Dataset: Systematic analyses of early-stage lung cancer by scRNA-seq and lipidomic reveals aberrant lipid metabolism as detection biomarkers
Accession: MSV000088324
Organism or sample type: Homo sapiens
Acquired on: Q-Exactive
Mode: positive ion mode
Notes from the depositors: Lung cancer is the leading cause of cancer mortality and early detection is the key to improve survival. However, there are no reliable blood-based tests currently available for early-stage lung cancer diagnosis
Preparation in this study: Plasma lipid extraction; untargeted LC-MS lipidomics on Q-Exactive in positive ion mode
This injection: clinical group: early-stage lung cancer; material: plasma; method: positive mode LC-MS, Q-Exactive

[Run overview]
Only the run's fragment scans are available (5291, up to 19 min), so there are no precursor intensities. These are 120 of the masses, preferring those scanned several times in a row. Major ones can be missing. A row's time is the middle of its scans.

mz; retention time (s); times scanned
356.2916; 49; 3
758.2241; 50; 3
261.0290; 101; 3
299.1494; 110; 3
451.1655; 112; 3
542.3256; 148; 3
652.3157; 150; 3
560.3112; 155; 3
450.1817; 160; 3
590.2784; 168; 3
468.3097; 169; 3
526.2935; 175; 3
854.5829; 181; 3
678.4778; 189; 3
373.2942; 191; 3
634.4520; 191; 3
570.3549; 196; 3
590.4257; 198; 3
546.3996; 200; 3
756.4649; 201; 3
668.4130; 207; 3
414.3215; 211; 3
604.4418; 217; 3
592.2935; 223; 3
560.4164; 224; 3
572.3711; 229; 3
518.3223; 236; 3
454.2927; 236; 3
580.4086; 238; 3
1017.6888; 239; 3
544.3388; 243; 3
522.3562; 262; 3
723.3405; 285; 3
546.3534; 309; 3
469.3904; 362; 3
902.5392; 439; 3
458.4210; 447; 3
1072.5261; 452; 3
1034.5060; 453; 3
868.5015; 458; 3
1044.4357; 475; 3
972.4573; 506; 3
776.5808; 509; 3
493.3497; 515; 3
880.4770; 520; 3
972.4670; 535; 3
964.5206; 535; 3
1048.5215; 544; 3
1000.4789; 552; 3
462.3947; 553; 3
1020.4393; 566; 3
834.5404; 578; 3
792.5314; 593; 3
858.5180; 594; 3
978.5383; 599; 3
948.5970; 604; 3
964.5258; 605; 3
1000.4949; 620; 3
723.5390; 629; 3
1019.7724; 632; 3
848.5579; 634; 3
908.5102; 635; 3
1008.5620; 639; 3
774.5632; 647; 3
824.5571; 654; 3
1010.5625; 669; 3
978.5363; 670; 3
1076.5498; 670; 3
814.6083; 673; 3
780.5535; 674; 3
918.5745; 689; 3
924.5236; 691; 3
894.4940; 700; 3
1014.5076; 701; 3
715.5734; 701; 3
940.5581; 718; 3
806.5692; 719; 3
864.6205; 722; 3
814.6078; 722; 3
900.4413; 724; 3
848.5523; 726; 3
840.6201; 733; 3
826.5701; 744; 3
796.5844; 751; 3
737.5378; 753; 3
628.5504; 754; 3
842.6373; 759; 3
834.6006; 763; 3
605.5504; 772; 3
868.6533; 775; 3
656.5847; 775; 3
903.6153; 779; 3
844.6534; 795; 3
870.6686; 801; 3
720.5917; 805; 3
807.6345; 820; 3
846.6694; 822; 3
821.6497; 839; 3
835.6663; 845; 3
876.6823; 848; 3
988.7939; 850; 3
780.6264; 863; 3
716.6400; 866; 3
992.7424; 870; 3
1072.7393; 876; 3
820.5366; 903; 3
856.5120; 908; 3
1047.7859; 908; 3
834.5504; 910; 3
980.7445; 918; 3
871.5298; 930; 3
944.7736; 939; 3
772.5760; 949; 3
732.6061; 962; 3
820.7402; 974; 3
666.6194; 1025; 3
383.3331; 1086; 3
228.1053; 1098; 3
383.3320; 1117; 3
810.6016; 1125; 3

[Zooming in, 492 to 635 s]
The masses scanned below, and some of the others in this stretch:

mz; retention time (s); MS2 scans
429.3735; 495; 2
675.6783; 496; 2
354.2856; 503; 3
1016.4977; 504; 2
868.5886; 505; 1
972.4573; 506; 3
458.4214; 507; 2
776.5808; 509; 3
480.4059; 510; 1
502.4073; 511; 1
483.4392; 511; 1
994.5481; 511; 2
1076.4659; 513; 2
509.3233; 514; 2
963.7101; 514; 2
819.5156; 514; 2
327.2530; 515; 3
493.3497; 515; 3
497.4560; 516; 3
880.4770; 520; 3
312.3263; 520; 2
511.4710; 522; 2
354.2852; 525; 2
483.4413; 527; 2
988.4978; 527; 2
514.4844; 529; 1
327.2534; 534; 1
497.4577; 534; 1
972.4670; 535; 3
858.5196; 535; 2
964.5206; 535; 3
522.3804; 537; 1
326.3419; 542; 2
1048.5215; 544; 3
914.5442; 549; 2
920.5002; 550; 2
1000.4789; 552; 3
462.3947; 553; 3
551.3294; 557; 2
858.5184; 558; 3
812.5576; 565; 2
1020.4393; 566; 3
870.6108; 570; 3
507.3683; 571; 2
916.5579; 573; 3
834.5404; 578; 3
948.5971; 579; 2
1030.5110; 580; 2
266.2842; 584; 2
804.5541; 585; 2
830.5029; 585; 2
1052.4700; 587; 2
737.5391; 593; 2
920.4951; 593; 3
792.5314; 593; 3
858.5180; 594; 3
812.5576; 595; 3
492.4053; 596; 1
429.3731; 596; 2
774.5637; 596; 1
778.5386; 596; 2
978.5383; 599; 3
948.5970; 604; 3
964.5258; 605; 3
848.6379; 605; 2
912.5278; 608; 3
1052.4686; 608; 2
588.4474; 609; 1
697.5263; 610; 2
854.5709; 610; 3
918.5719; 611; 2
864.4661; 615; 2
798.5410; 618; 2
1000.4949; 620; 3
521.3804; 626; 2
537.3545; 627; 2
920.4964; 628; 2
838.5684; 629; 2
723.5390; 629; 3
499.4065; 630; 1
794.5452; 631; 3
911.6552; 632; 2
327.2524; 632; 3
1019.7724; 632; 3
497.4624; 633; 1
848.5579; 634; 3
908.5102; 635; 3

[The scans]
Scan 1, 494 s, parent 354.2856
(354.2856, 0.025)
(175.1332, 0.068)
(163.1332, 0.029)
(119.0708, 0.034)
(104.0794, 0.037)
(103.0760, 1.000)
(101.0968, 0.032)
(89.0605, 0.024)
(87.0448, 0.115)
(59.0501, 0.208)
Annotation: Ion C17H40NO6+, likely [M+NH4]+ of C17H36O6; structure open. Class: Organooxygen compounds.
Ranked candidates for C17H36O6 [M+NH4]+:
42% CCCCOCCOCCOCOCCOCCOCCCC
58% not listed
Peaks:
59.0501: C3H7O+
87.0448: C4H7O2+
103.0760: C5H11O2+
175.1332: C9H19O3+
354.2856: precursor

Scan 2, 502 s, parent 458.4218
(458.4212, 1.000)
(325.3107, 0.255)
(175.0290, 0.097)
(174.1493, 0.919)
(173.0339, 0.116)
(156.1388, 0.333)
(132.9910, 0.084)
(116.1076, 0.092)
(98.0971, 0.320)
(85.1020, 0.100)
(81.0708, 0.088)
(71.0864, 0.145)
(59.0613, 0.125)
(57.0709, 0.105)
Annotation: Composition C27H56NO4+; not identified further. Class: Fatty Acyls.
Ranked candidates for C27H55NO4 [M+H]+:
12% CCCCCCCCCCCCCCCCCC(=O)OC(C)CN(CC(C)O)CC(C)O (in silico)
88% not listed
Peaks:
57.0709: C4H9+
71.0864: C5H11+
81.0708: C6H9+
85.1020: C6H13+
98.0971: C6H12N+
116.1076: C6H14NO+
156.1388: C9H18NO+
174.1493: C9H20NO2+
325.3107: C21H41O2+ (loss of C6H15NO2)
458.4212: precursor

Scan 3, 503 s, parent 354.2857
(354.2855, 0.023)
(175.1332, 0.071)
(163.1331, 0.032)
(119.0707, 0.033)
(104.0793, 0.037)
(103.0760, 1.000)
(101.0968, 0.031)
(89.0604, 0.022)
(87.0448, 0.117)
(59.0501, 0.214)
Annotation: Ion C17H40NO6+, likely [M+NH4]+ of C17H36O6; structure open. Class: Organooxygen compounds.
Ranked candidates for C17H36O6 [M+NH4]+:
42% CCCCOCCOCCOCOCCOCCOCCCC
58% not listed
Peaks:
59.0501: C3H7O+
87.0448: C4H7O2+
103.0760: C5H11O2+
175.1332: C9H19O3+
354.2855: precursor

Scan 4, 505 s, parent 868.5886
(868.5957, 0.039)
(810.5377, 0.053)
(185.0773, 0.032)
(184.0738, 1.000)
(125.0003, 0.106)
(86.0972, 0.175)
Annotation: Level 4: C51H83NO8P+.
Peaks:
86.0972: C5H12N+
125.0003: C2H6O4P+
868.5957: precursor

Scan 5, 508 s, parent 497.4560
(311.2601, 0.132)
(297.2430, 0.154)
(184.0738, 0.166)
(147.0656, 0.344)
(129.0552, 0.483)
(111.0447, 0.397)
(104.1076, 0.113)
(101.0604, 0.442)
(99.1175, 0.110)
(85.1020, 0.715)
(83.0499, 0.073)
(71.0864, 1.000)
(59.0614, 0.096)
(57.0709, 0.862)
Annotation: Composition C31H61O4+; not identified further. Class: Fatty Acyls.
Peaks:
57.0709: C4H9+
71.0864: C5H11+
83.0499: C5H7O+
85.1020: C6H13+
99.1175: C7H15+
101.0604: C5H9O2+
111.0447: C6H7O2+
129.0552: C6H9O3+
147.0656: C6H11O4+
297.2430: C18H33O3+
311.2601: C19H35O3+ (loss of C12H26O)

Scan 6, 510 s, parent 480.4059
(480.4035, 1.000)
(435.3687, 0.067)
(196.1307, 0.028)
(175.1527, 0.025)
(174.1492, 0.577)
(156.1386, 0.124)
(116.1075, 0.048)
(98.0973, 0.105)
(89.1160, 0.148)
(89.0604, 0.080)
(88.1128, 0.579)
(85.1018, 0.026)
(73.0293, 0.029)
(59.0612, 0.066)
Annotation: Best ion formula, uncertain: C27H55NNaO4+. This ion alone may not settle the call.
Peaks:
73.0293: C3H5O2+
85.1018: C6H13+
88.1128: C5H14N+
98.0973: C6H12N+
116.1075: C6H14NO+
156.1386: C9H18NO+
174.1492: C9H20NO2+
196.1307: C9H19NNaO2+
480.4035: precursor

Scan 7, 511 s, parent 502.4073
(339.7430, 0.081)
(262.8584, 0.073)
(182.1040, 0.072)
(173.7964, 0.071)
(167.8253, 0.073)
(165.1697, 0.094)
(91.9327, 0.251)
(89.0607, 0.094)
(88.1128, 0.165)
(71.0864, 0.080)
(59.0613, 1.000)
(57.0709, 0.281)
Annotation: Fragments with one fitting formula: 89.0607 C4H9O2+, 88.1128 C5H14N+, 71.0864 C5H11+, 59.0613 C2H7N2+, 57.0709 C4H9+. No formula scored well. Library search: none.

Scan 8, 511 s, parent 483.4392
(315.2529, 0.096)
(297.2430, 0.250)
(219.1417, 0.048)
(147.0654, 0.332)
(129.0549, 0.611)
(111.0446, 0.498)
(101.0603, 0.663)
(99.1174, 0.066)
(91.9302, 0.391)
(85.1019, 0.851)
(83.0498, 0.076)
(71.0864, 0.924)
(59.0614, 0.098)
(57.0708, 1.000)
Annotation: Ion C30H59O4+, likely [M+H]+ of C30H58O4; structure open. Class: Fatty Acyls.
Ranked candidates for C30H58O4 [M+H]+:
24% bis(10-methylundecyl) hexanedioate, CC(C)CCCCCCCCCOC(=O)CCCCC(=O)OCCCCCCCCCC(C)C
9% didodecyl hexanedioate, CCCCCCCCCCCCOC(=O)CCCCC(=O)OCCCCCCCCCCCC
5% bis(2-ethyldecyl) hexanedioate, CCCCCCCCC(CC)COC(=O)CCCCC(=O)OCC(CC)CCCCCCCC
4% bis(2-butyloctyl) hexanedioate, CCCCCCC(CCCC)COC(=O)CCCCC(=O)OCC(CCCC)CCCCCC
58% not listed
Peaks:
57.0708: C4H9+
71.0864: C5H11+
83.0498: C5H7O+
85.1019: C6H13+
99.1174: C7H15+
101.0603: C5H9O2+
111.0446: C6H7O2+
129.0549: C6H9O3+
147.0654: C6H11O4+
297.2430: C18H33O3+ (loss of C12H26O)
315.2529: C18H35O4+ (loss of C12H24)

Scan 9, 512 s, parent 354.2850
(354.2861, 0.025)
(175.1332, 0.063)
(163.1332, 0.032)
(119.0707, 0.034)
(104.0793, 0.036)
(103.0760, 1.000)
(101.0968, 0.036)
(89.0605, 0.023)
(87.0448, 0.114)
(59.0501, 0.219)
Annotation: Ion C17H40NO6+, likely [M+NH4]+ of C17H36O6; structure open.
Ranked candidates for C17H36O6 [M+NH4]+:
42% CCCCOCCOCCOCOCCOCCOCCCC
58% not listed
Peaks:
59.0501: C3H7O+
87.0448: C4H7O2+
103.0760: C5H11O2+
175.1332: C9H19O3+
354.2861: precursor

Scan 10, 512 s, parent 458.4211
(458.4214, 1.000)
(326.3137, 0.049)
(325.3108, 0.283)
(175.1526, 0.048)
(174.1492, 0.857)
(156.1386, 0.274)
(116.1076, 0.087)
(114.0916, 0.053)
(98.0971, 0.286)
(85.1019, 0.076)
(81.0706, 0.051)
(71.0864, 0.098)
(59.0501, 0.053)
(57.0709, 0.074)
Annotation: Composition C27H56NO4+; not identified further. Class: Fatty Acyls.
Peaks:
57.0709: C4H9+
59.0501: C3H7O+
71.0864: C5H11+
81.0706: C6H9+
85.1019: C6H13+
98.0971: C6H12N+
114.0916: C6H12NO+
116.1076: C6H14NO+
156.1386: C9H18NO+
174.1492: C9H20NO2+
325.3108: C21H41O2+ (loss of C6H15NO2)
458.4214: precursor

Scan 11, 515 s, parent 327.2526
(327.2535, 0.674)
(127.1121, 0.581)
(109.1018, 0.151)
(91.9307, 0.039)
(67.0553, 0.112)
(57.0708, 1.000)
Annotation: Composition C19H35O4+; not identified further. Possibly formed in the source.
Peaks:
57.0708: C4H9+
67.0553: C5H7+
109.1018: C8H13+
127.1121: C8H15O+
327.2535: precursor

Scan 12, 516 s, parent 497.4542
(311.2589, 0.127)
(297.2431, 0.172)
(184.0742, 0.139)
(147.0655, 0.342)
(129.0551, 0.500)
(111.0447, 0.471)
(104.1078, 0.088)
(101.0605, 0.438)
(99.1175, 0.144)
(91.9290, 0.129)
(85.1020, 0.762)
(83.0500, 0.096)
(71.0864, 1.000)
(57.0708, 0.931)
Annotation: Composition C31H61O4+; not identified further.
Peaks:
57.0708: C4H9+
71.0864: C5H11+
83.0500: C5H7O+
85.1020: C6H13+
99.1175: C7H15+
101.0605: C5H9O2+
111.0447: C6H7O2+
129.0551: C6H9O3+
147.0655: C6H11O4+
297.2431: C18H33O3+
311.2589: C19H35O3+ (loss of C12H26O)

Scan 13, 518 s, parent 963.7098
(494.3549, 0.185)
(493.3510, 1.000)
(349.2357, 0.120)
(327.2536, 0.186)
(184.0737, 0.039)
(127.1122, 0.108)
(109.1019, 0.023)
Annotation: Composition C54H100NaO12+; not identified further. Class: Glycerolipids.
Peaks:
127.1122: C8H15O+
349.2357: C19H34NaO4+

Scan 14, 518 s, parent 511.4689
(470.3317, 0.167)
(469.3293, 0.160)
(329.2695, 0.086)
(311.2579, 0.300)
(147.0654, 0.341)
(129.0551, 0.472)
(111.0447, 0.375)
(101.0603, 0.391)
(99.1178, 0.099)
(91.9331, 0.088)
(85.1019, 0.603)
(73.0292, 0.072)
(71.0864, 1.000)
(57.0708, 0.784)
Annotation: Composition C32H63O4+; not identified further.
Peaks:
57.0708: C4H9+
71.0864: C5H11+
73.0292: C3H5O2+
85.1019: C6H13+
99.1178: C7H15+
101.0603: C5H9O2+
111.0447: C6H7O2+
129.0551: C6H9O3+
147.0654: C6H11O4+
311.2579: C19H35O3+
329.2695: C19H37O4+ (loss of C13H26)

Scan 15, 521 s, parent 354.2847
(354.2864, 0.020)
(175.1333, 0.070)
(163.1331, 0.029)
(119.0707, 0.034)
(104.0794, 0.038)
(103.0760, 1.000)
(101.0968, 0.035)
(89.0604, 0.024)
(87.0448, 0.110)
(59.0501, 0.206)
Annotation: Ion C17H40NO6+, likely [M+NH4]+ of C17H36O6; structure open. Class: Organooxygen compounds.
Ranked candidates for C17H36O6 [M+NH4]+:
42% CCCCOCCOCCOCOCCOCCOCCCC
58% not listed
Peaks:
59.0501: C3H7O+
87.0448: C4H7O2+
103.0760: C5H11O2+
175.1333: C9H19O3+
354.2864: precursor

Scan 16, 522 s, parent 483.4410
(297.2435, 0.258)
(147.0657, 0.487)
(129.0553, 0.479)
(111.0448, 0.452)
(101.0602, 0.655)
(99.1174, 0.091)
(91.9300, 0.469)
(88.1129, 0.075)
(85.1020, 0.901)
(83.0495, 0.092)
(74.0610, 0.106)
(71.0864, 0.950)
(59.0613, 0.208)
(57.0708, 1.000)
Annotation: Ion C30H59O4+, likely [M+H]+ of C30H58O4; structure open. Class: Fatty Acyls.
Ranked candidates for C30H58O4 [M+H]+:
24% bis(10-methylundecyl) hexanedioate, CC(C)CCCCCCCCCOC(=O)CCCCC(=O)OCCCCCCCCCC(C)C
9% didodecyl hexanedioate, CCCCCCCCCCCCOC(=O)CCCCC(=O)OCCCCCCCCCCCC
5% bis(2-ethyldecyl) hexanedioate, CCCCCCCCC(CC)COC(=O)CCCCC(=O)OCC(CC)CCCCCCCC
4% bis(2-butyloctyl) hexanedioate, CCCCCCC(CCCC)COC(=O)CCCCC(=O)OCC(CCCC)CCCCCC
58% not listed
Peaks:
57.0708: C4H9+
71.0864: C5H11+
83.0495: C5H7O+
85.1020: C6H13+
99.1174: C7H15+
101.0602: C5H9O2+
111.0448: C6H7O2+
129.0553: C6H9O3+
147.0657: C6H11O4+
297.2435: C18H33O3+ (loss of C12H26O)

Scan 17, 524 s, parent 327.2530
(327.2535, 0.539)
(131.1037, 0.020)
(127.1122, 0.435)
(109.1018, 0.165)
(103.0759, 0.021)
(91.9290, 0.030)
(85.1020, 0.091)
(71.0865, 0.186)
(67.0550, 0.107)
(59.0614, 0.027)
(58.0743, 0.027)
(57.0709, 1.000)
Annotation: Composition C19H35O4+; not identified further. Possibly formed in the source.
Peaks:
57.0709: C4H9+
67.0550: C5H7+
71.0865: C5H11+
85.1020: C6H13+
109.1018: C8H13+
127.1122: C8H15O+
327.2535: precursor

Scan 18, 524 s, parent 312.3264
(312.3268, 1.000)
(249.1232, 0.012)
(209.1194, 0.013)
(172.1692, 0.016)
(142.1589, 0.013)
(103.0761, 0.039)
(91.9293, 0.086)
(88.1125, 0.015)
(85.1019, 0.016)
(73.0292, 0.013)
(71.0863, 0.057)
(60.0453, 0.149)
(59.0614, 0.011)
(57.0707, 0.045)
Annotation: Ion C20H42NO+, likely [M+H]+ of C20H41NO; structure open.
Ranked candidates for C20H41NO [M+H]+:
54% N-octadecylacetamide, CCCCCCCCCCCCCCCCCCNC(C)=O
46% not listed
Peaks:
57.0707: C4H9+
60.0453: C2H6NO+
71.0863: C5H11+
85.1019: C6H13+
88.1125: C5H14N+
142.1589: C9H20N+ (loss of C11H22O)
312.3268: precursor

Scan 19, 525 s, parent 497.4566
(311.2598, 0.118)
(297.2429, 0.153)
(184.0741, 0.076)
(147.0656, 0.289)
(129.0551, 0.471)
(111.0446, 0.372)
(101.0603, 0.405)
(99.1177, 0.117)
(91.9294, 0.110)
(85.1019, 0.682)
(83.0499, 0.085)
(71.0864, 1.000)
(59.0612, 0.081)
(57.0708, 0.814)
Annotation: Composition C31H61O4+; not identified further.
Peaks:
57.0708: C4H9+
71.0864: C5H11+
83.0499: C5H7O+
85.1019: C6H13+
99.1177: C7H15+
101.0603: C5H9O2+
111.0446: C6H7O2+
129.0551: C6H9O3+
147.0656: C6H11O4+
297.2429: C18H33O3+
311.2598: C19H35O3+ (loss of C12H26O)

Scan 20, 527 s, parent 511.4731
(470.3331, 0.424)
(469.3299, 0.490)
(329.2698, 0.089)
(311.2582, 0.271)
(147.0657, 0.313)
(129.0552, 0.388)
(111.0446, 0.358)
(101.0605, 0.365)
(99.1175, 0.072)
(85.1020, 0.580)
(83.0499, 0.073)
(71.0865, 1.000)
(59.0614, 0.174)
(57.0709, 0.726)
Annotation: Composition C32H63O4+; not identified further.
Peaks:
57.0709: C4H9+
71.0865: C5H11+
83.0499: C5H7O+
85.1020: C6H13+
99.1175: C7H15+
101.0605: C5H9O2+
111.0446: C6H7O2+
129.0552: C6H9O3+
147.0657: C6H11O4+
311.2582: C19H35O3+
329.2698: C19H37O4+ (loss of C13H26)

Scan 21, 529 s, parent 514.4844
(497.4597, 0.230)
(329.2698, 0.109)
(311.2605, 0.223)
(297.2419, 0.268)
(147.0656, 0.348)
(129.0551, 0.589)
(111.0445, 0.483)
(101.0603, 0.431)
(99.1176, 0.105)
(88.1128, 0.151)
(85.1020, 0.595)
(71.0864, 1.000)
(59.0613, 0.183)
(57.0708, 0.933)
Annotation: Composition C31H64NO4+; not identified further.
Peaks:
57.0708: C4H9+
71.0864: C5H11+
85.1020: C6H13+
99.1176: C7H15+
101.0603: C5H9O2+
111.0445: C6H7O2+
129.0551: C6H9O3+
147.0656: C6H11O4+
329.2698: C19H37O4+ (loss of C12H27N)
497.4597: C31H61O4+ (loss of NH3)

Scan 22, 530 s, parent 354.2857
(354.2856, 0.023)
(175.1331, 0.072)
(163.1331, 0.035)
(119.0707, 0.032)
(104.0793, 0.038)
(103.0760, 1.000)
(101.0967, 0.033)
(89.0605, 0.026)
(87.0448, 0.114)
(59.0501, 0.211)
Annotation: Ion C17H40NO6+, likely [M+NH4]+ of C17H36O6; structure open. Class: Organooxygen compounds.
Ranked candidates for C17H36O6 [M+NH4]+:
42% CCCCOCCOCCOCOCCOCCOCCCC
58% not listed
Peaks:
59.0501: C3H7O+
87.0448: C4H7O2+
103.0760: C5H11O2+
175.1331: C9H19O3+
354.2856: precursor

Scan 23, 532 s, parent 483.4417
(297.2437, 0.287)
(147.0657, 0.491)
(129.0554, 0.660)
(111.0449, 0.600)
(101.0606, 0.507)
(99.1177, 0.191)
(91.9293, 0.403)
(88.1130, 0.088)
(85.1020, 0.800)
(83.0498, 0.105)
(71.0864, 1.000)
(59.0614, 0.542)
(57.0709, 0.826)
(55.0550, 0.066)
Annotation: Ion C30H59O4+, likely [M+H]+ of C30H58O4; structure open. Class: Fatty Acyls.
Ranked candidates for C30H58O4 [M+H]+:
24% bis(10-methylundecyl) hexanedioate, CC(C)CCCCCCCCCOC(=O)CCCCC(=O)OCCCCCCCCCC(C)C
9% didodecyl hexanedioate, CCCCCCCCCCCCOC(=O)CCCCC(=O)OCCCCCCCCCCCC
5% bis(2-ethyldecyl) hexanedioate, CCCCCCCCC(CC)COC(=O)CCCCC(=O)OCC(CC)CCCCCCCC
4% bis(2-butyloctyl) hexanedioate, CCCCCCC(CCCC)COC(=O)CCCCC(=O)OCC(CCCC)CCCCCC
58% not listed
Peaks:
55.0550: C4H7+
57.0709: C4H9+
71.0864: C5H11+
83.0498: C5H7O+
85.1020: C6H13+
99.1177: C7H15+
101.0606: C5H9O2+
111.0449: C6H7O2+
129.0554: C6H9O3+
147.0657: C6H11O4+
297.2437: C18H33O3+ (loss of C12H26O)

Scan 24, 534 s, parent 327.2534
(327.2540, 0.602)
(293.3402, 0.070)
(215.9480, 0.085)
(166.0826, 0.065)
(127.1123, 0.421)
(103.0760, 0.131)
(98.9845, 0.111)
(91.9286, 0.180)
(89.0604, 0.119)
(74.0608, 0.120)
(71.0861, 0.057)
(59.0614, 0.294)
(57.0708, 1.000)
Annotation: Composition C19H35O4+; not identified further. Possibly formed in the source.
Peaks:
57.0708: C4H9+
71.0861: C5H11+
103.0760: C5H11O2+
127.1123: C8H15O+
327.2540: precursor

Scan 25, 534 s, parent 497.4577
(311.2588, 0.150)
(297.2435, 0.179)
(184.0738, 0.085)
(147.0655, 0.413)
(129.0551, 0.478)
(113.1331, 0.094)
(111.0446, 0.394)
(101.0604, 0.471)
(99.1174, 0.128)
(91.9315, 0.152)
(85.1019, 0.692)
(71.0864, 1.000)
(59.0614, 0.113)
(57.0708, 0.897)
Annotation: Composition C31H61O4+; not identified further.
Peaks:
57.0708: C4H9+
71.0864: C5H11+
85.1019: C6H13+
99.1174: C7H15+
101.0604: C5H9O2+
111.0446: C6H7O2+
113.1331: C8H17+
129.0551: C6H9O3+
147.0655: C6H11O4+
297.2435: C18H33O3+
311.2588: C19H35O3+ (loss of C12H26O)

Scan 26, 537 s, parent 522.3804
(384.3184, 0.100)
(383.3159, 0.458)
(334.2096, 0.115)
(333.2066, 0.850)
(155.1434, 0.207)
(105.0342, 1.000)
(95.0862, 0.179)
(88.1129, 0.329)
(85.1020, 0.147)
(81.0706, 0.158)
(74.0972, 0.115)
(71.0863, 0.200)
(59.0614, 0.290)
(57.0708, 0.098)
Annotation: Best ion formula, uncertain: C30H52NO6+.
Peaks:
57.0708: C4H9+
71.0863: C5H11+
81.0706: C6H9+
85.1020: C6H13+
95.0862: C7H11+
105.0342: C7H5O+
155.1434: C10H19O+
333.2066: C20H29O4+ (loss of C10H23NO2)
383.3159: C23H43O4+ (loss of C7H9NO2)

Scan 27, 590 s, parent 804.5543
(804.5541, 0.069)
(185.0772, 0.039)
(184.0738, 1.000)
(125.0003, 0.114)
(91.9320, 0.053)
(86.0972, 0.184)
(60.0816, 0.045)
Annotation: Fragments are those of a phosphatidylcholine. Mass fits PC 38:7, C46H78NO8P, as [M+H]+. Only the total of carbons and double bonds is known.
Peaks:
60.0816: C3H10N+
86.0972: C5H12N+
125.0003: C2H6O4P+
804.5541: precursor

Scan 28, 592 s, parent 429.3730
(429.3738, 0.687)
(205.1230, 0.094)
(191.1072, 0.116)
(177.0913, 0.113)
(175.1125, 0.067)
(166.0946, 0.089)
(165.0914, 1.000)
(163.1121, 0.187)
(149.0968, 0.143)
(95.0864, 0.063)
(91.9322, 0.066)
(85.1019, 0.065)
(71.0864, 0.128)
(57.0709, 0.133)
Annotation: Composition C29H49O2+; not identified further.
Peaks:
57.0709: C4H9+
71.0864: C5H11+
85.1019: C6H13+
95.0864: C7H11+
149.0968: C10H13O+
163.1121: C11H15O+
165.0914: C10H13O2+
175.1125: C12H15O+
177.0913: C11H13O2+
191.1072: C12H15O2+
205.1230: C13H17O2+
429.3738: precursor

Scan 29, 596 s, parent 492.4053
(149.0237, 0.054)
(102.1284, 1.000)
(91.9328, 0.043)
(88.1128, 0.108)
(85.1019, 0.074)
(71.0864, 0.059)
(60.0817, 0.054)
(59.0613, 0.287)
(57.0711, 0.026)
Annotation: Composition C30H54NO4+; not identified further.
Peaks:
71.0864: C5H11+
85.1019: C6H13+
149.0237: C8H5O3+

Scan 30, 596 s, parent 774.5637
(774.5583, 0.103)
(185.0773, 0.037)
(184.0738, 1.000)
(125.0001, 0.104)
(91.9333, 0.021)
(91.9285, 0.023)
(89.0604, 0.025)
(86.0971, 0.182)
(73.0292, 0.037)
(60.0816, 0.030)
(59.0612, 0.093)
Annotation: Composition C42H81NO9P+; not identified further. Class: Glycerophospholipids.
Peaks:
86.0971: C5H12N+
125.0001: C2H6O4P+

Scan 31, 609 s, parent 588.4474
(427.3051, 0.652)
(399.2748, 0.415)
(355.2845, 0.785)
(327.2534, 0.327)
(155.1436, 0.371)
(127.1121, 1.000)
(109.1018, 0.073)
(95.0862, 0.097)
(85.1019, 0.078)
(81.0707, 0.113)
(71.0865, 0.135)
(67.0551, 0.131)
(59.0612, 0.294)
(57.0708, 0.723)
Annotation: Ion C32H62NO8+, likely [M+NH4]+ of C32H58O8; structure open. Class: Glycerolipids.
Peaks:
57.0708: C4H9+
67.0551: C5H7+
71.0865: C5H11+
81.0707: C6H9+
85.1019: C6H13+
95.0862: C7H11+
109.1018: C8H13+
127.1121: C8H15O+
155.1436: C10H19O+
327.2534: C19H35O4+
355.2845: C21H39O4+
399.2748: C22H39O6+ (loss of C10H23NO2)
427.3051: C24H43O6+ (loss of C8H19NO2)

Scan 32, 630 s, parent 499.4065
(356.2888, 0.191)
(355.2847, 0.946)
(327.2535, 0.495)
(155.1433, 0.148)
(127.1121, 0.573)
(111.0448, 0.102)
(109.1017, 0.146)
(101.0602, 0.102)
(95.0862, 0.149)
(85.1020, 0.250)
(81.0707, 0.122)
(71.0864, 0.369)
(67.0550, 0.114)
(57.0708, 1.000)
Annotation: Fragments with one fitting formula: 109.1017 C8H13+, 95.0862 C7H11+, 85.1020 C6H13+, 81.0707 C6H9+, 71.0864 C5H11+, 67.0550 C5H7+, 57.0708 C4H9+. No formula scored well. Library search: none.

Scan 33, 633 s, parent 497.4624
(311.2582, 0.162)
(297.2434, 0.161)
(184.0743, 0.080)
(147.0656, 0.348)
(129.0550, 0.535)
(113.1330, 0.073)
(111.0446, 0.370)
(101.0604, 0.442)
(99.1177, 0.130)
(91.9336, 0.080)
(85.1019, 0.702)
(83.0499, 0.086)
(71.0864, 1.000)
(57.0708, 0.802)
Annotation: Fragments with one fitting formula: 113.1330 C8H17+, 99.1177 C7H15+, 85.1019 C6H13+, 71.0864 C5H11+, 57.0708 C4H9+. No formula scored well. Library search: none.

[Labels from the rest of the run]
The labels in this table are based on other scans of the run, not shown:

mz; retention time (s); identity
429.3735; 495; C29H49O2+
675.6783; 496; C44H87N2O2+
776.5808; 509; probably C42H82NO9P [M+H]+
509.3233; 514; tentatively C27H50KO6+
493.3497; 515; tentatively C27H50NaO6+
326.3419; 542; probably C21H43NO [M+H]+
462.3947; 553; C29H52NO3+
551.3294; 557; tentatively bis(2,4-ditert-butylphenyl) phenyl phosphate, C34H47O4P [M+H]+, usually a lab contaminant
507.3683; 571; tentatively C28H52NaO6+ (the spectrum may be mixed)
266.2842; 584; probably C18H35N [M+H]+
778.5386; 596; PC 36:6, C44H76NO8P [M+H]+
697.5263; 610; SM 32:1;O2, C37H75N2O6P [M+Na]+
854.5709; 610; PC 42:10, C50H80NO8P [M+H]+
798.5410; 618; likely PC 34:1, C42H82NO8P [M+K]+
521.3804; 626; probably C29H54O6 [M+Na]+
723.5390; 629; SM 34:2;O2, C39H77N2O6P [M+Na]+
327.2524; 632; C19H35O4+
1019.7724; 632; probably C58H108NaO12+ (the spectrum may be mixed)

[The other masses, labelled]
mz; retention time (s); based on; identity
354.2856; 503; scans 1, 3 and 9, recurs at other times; probably C17H36O6 [M+NH4]+ (perhaps background, or a peak's tail)
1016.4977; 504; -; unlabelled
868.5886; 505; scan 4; C51H83NO8P+
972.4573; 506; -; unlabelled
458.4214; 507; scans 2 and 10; C27H56NO4+
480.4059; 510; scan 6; tentatively C27H55NNaO4+
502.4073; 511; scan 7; unlabelled
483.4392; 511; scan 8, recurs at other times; probably C30H58O4 [M+H]+ (perhaps background, or a peak's tail)
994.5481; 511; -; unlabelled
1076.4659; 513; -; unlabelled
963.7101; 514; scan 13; C54H100NaO12+
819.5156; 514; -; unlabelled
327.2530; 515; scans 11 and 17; C19H35O4+
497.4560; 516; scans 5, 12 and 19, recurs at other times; C31H61O4+ (perhaps background, or a peak's tail)
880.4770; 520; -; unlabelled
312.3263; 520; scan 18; probably C20H41NO [M+H]+
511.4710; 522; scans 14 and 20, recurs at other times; C32H63O4+ (perhaps background, or a peak's tail)
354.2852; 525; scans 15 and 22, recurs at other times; probably C17H36O6 [M+NH4]+ (perhaps background, or a peak's tail)
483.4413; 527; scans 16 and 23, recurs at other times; probably C30H58O4 [M+H]+ (perhaps background, or a peak's tail)
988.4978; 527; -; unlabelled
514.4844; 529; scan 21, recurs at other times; C31H64NO4+ (perhaps background, or a peak's tail)
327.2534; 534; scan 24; probably C19H35O4+
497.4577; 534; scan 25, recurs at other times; C31H61O4+ (perhaps background, or a peak's tail)
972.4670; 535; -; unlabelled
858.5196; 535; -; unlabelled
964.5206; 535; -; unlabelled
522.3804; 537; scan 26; tentatively C30H52NO6+
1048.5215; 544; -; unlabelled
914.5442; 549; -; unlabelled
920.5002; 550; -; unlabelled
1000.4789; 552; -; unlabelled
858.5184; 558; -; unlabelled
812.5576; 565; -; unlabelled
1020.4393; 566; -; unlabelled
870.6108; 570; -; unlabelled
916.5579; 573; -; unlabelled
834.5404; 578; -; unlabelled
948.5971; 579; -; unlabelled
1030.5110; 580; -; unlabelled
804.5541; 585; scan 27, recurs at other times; PC 38:7, C46H78NO8P [M+H]+ (perhaps background, or a peak's tail)
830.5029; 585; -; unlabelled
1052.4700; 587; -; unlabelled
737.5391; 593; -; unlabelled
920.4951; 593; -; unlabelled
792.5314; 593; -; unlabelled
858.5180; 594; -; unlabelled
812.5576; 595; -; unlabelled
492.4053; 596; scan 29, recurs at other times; C30H54NO4+ (perhaps background, or a peak's tail)
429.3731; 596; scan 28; C29H49O2+
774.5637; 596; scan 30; C42H81NO9P+
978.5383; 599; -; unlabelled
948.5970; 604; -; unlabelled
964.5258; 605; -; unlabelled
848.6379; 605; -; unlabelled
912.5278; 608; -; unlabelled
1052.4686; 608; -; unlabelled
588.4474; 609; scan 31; probably C32H58O8 [M+NH4]+
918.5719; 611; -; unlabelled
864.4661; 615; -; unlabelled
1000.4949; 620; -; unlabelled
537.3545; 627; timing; probably [M+K]+ of the molecule that gives 521.3804 (C29H54O6)
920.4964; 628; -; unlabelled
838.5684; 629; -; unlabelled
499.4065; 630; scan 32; unlabelled
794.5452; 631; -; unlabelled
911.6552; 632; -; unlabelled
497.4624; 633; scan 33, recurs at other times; unlabelled (perhaps background, or a peak's tail)
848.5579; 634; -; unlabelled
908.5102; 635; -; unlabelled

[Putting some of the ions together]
- At 626 s, 2 masses probably come from one molecule, C29H54O6: 521.3804 [M+Na]+ and 537.3545 [M+K]+.